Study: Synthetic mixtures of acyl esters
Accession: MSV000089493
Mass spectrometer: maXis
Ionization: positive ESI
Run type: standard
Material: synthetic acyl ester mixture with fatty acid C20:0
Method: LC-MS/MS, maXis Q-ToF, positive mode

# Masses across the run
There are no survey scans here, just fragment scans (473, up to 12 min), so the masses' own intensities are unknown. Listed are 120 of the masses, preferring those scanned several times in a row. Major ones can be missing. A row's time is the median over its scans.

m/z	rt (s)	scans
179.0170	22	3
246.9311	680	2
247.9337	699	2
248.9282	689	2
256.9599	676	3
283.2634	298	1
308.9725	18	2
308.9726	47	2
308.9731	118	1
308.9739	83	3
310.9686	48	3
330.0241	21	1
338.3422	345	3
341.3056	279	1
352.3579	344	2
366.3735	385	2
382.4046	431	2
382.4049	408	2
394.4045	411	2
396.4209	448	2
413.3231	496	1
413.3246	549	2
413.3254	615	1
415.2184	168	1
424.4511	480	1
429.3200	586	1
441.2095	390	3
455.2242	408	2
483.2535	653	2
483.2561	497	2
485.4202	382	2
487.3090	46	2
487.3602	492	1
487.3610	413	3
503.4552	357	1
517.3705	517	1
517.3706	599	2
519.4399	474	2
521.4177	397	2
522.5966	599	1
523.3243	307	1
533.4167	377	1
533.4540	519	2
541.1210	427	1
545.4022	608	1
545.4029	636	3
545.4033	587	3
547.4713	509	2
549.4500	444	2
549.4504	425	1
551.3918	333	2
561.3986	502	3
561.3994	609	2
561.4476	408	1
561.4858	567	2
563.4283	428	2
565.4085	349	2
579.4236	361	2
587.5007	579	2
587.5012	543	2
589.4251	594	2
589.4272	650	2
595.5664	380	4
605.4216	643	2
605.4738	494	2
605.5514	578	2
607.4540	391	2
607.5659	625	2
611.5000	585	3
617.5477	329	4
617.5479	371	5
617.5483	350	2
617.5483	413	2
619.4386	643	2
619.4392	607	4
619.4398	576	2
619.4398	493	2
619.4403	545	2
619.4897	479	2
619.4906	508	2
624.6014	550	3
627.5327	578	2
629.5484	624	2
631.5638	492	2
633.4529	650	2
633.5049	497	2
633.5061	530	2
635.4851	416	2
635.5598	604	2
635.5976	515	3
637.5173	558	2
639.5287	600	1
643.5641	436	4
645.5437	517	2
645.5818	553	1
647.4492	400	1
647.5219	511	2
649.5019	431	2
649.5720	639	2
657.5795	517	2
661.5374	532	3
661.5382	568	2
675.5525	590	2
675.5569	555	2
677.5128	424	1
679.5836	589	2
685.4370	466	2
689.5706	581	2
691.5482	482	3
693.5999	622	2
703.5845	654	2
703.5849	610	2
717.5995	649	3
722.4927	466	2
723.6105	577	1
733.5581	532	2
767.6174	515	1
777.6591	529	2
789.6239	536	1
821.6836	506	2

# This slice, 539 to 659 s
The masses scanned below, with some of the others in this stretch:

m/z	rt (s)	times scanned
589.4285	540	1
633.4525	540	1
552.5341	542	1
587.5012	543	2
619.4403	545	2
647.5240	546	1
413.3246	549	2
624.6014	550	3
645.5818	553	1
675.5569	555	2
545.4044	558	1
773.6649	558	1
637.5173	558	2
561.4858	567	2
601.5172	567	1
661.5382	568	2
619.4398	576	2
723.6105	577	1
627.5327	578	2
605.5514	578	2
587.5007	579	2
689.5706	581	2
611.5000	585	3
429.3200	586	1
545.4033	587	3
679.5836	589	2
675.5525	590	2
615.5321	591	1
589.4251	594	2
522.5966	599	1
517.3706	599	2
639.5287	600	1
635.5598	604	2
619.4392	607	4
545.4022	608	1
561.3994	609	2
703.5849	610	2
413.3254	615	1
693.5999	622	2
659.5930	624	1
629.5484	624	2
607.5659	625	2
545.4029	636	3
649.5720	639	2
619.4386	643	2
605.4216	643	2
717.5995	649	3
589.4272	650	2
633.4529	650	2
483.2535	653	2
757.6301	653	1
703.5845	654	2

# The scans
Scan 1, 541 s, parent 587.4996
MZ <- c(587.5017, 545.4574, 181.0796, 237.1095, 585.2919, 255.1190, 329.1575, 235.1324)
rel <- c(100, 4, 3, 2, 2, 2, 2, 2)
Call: Ion formula probably C36H68NaO4+. A better scan would help confirm this.

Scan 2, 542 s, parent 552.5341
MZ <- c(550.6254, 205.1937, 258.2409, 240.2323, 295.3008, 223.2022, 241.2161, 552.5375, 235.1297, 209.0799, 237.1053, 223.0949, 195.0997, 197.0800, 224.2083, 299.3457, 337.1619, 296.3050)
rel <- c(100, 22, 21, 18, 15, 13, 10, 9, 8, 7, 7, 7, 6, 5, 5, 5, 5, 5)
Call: Ion formula probably C35H70NO3+.

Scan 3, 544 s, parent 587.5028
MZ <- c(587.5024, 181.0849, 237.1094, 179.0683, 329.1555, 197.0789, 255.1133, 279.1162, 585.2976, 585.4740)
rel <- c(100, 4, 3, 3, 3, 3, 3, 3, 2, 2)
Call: Ion formula probably C36H68NaO4+. A better scan would help confirm this.

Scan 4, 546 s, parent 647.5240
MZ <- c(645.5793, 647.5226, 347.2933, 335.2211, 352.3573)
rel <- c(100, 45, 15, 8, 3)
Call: Ion formula probably C38H72NaO6+. A better scan would help confirm this.

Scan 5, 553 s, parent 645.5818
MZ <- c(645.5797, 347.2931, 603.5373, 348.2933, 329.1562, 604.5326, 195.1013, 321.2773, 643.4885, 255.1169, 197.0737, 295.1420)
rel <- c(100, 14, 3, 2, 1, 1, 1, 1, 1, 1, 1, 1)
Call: Ranked ion formulas (unconfirmed): C42H77O4+, score 0.50. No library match.

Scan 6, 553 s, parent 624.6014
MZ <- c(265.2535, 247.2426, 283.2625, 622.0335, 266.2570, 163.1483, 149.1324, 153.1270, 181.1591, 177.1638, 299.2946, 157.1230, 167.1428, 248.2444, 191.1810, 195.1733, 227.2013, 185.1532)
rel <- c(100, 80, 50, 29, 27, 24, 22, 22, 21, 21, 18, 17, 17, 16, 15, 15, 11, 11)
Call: Small ions: 167.1428 C11H19O+, 163.1483 C12H19+, 153.1270 C10H17O+, 149.1324 C11H17+. No confident formula. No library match.

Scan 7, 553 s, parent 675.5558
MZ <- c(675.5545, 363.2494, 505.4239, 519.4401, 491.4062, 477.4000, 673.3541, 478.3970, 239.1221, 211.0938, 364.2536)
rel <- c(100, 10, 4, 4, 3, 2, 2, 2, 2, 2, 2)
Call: Ion formula probably C40H76NaO6+.
Peak assignments:
- 675.5545 C40H76NaO6+ (precursor)
- 519.4401 C33H59O4+
- 363.2494 C20H36NaO4+
- 211.0938 C9H16NaO4+

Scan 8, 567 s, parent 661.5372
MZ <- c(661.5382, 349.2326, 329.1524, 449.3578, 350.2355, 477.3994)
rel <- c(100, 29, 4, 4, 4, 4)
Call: Ion formula probably C39H74NaO6+.

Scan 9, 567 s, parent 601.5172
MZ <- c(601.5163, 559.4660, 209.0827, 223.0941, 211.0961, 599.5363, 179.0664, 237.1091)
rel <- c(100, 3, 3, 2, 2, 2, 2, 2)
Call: Ion formula C37H70NaO4+; adduct and structure open. Another ion of the same compound would help confirm this.

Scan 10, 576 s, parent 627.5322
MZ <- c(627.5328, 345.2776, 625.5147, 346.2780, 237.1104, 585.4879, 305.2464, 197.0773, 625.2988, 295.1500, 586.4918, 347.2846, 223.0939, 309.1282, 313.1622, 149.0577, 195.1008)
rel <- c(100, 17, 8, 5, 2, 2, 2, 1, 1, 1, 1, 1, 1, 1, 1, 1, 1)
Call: Ion C39H72NaO4+, likely [M+Na]+ of C39H72O4; structure open. A better scan would help confirm this.
Peak assignments:
- 627.5328 C39H72NaO4+ (precursor)
- 345.2776 C23H37O2+
- 305.2464 C20H33O2+
- 237.1104 C11H18NaO4+
- 223.0939 C10H16NaO4+
- 197.0773 C8H14NaO4+
- 195.1008 C11H15O3+
- 149.0577 C7H10NaO2+

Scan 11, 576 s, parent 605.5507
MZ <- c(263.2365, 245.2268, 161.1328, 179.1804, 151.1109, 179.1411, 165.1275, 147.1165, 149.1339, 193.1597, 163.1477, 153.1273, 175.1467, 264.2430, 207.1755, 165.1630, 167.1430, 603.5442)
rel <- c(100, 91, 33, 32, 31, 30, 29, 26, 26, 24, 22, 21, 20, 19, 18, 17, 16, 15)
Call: Comes out with scan 10, and the two masses fit one molecule, C39H72O4, as [M+Na]+ there and [M+H]+ here. That would make the ion C39H73O4+.
Peak assignments:
- 263.2365 C18H31O+
- 245.2268 C18H29+
- 167.1430 C11H19O+
- 165.1630 C12H21+
- 165.1275 C11H17O+
- 163.1477 C12H19+
- 161.1328 C12H17+
- 153.1273 C10H17O+
- 151.1109 C10H15O+
- 147.1165 C11H15+

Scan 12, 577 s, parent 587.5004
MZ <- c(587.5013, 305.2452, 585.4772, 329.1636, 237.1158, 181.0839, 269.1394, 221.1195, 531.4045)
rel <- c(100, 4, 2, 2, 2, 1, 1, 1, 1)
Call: Ion formula probably C36H68NaO4+.

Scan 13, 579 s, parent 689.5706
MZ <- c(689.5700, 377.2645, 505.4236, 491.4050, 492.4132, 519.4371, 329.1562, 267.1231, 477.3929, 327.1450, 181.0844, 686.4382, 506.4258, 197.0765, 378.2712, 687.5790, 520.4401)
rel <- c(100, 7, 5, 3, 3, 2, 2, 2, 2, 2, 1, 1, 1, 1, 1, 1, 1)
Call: Ion formula probably C43H77O6+. A better scan would help confirm this.

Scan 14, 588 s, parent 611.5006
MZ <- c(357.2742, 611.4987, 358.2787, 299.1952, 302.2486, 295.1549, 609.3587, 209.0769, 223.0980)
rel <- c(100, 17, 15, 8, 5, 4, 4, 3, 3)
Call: Ion C38H68NaO4+, likely [M+Na]+ of C38H68O4; structure open. Likely class: Fatty Acyls.
Peak assignments:
- 611.4987 C38H68NaO4+ (precursor)
- 357.2742 C22H38NaO2+

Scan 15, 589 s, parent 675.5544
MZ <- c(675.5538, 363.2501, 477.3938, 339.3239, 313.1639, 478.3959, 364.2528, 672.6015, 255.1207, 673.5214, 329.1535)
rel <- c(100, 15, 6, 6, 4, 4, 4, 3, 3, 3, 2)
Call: Ion formula probably C40H76NaO6+.
Peak assignments:
- 675.5538 C40H76NaO6+ (precursor)
- 477.3938 C30H53O4+
- 363.2501 C20H36NaO4+
- 339.3239 C22H43O2+
- 255.1207 C11H20NaO5+

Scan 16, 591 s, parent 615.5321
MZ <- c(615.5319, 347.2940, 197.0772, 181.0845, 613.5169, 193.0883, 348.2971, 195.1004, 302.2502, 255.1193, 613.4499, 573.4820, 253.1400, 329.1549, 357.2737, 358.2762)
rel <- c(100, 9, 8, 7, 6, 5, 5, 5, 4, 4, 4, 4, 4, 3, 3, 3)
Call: Ion formula probably C38H72NaO4+. Another ion of the same compound would help confirm this.

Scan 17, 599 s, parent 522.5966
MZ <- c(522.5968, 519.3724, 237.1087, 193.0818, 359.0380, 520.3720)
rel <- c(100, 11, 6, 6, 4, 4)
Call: Ion formula probably C36H76N+.

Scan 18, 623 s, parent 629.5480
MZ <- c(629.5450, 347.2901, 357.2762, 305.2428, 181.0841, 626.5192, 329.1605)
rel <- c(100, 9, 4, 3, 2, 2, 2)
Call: Ion C39H74NaO4+, likely [M+Na]+ of C39H74O4; structure open. Another ion of the same compound would help confirm this.
Peak assignments:
- 629.5450 C39H74NaO4+ (precursor)
- 357.2762 C22H38NaO2+
- 347.2901 C21H40NaO2+
- 181.0841 C8H14NaO3+

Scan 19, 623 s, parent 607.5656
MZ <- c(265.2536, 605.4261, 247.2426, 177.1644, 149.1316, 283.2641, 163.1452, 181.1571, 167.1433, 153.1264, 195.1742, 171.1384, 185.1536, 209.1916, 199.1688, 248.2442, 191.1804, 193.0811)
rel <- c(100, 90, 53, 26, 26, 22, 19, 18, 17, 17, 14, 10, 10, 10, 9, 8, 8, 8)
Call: Comes out with scan 18, and together they fit one molecule, C39H74O4, as [M+Na]+ there and [M+H]+ here. That would make the ion C39H75O4+.

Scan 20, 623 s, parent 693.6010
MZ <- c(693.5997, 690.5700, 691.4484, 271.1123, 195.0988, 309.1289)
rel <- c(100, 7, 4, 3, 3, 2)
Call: Ion formula probably C43H81O6+. Another ion of the same compound would help confirm this.

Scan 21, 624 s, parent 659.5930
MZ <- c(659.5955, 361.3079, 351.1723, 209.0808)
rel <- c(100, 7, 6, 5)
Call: Ion formula probably C41H80NaO4+. Another ion of the same compound would help confirm this.

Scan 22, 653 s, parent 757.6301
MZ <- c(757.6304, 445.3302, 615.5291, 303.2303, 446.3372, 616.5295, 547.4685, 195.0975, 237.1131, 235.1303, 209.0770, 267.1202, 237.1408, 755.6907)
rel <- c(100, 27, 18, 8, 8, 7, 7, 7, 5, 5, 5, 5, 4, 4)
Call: Ion formula probably C46H86NaO6+. A better scan would help confirm this.

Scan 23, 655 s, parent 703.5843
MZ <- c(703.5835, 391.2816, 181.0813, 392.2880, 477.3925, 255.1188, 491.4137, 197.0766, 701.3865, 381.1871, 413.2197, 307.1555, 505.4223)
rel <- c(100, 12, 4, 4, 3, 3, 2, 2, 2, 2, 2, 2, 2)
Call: Ion formula probably C42H80NaO6+.
Peak assignments:
- 703.5835 C42H80NaO6+ (precursor)
- 391.2816 C22H40NaO4+
- 255.1188 C11H20NaO5+

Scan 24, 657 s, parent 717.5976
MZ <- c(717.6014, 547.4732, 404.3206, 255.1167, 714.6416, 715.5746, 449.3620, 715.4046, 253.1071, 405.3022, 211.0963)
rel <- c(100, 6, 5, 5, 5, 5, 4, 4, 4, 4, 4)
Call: Ion formula probably C43H82NaO6+. A better scan would help confirm this.

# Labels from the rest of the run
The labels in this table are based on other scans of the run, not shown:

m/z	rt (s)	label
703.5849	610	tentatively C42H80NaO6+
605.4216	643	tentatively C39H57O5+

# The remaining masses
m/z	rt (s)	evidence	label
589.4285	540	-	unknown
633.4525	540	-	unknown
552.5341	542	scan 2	tentatively C35H70NO3+
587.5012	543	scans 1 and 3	tentatively C36H68NaO4+
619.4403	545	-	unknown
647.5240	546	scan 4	tentatively C38H72NaO6+
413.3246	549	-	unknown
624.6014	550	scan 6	unknown
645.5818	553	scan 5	unknown
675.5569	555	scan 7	tentatively C40H76NaO6+
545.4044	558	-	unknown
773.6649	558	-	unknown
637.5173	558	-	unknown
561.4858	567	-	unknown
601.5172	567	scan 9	probably C37H70NaO4+
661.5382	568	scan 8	tentatively C39H74NaO6+
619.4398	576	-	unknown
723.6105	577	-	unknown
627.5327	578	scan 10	probably C39H72O4 [M+Na]+
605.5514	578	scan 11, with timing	probably [M+H]+ of the molecule that gives 627.5327 (C39H72O4)
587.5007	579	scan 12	tentatively C36H68NaO4+
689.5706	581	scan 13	tentatively C43H77O6+
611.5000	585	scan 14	probably C38H68O4 [M+Na]+
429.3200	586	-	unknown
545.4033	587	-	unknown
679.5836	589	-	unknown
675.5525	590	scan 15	tentatively C40H76NaO6+
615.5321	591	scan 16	tentatively C38H72NaO4+
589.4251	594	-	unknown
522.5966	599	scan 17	tentatively C36H76N+
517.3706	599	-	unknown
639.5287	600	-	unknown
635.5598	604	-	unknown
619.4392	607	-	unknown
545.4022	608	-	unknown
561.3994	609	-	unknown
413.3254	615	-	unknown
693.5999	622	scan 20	tentatively C43H81O6+
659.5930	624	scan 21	tentatively C41H80NaO4+
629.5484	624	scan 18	probably C39H74O4 [M+Na]+
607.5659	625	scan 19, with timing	probably [M+H]+ of the molecule that gives 629.5484 (C39H74O4)
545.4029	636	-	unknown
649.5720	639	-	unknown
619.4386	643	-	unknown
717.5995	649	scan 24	tentatively C43H82NaO6+
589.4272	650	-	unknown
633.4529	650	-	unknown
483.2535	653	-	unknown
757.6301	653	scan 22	tentatively C46H86NaO6+
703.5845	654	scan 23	tentatively C42H80NaO6+

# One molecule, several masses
- At 578 s, 2 masses probably come from one molecule, C39H72O4: 627.5327 [M+Na]+ and 605.5514 [M+H]+.
- At 624 s, 2 masses probably come from one molecule, C39H74O4: 629.5484 [M+Na]+ and 607.5659 [M+H]+.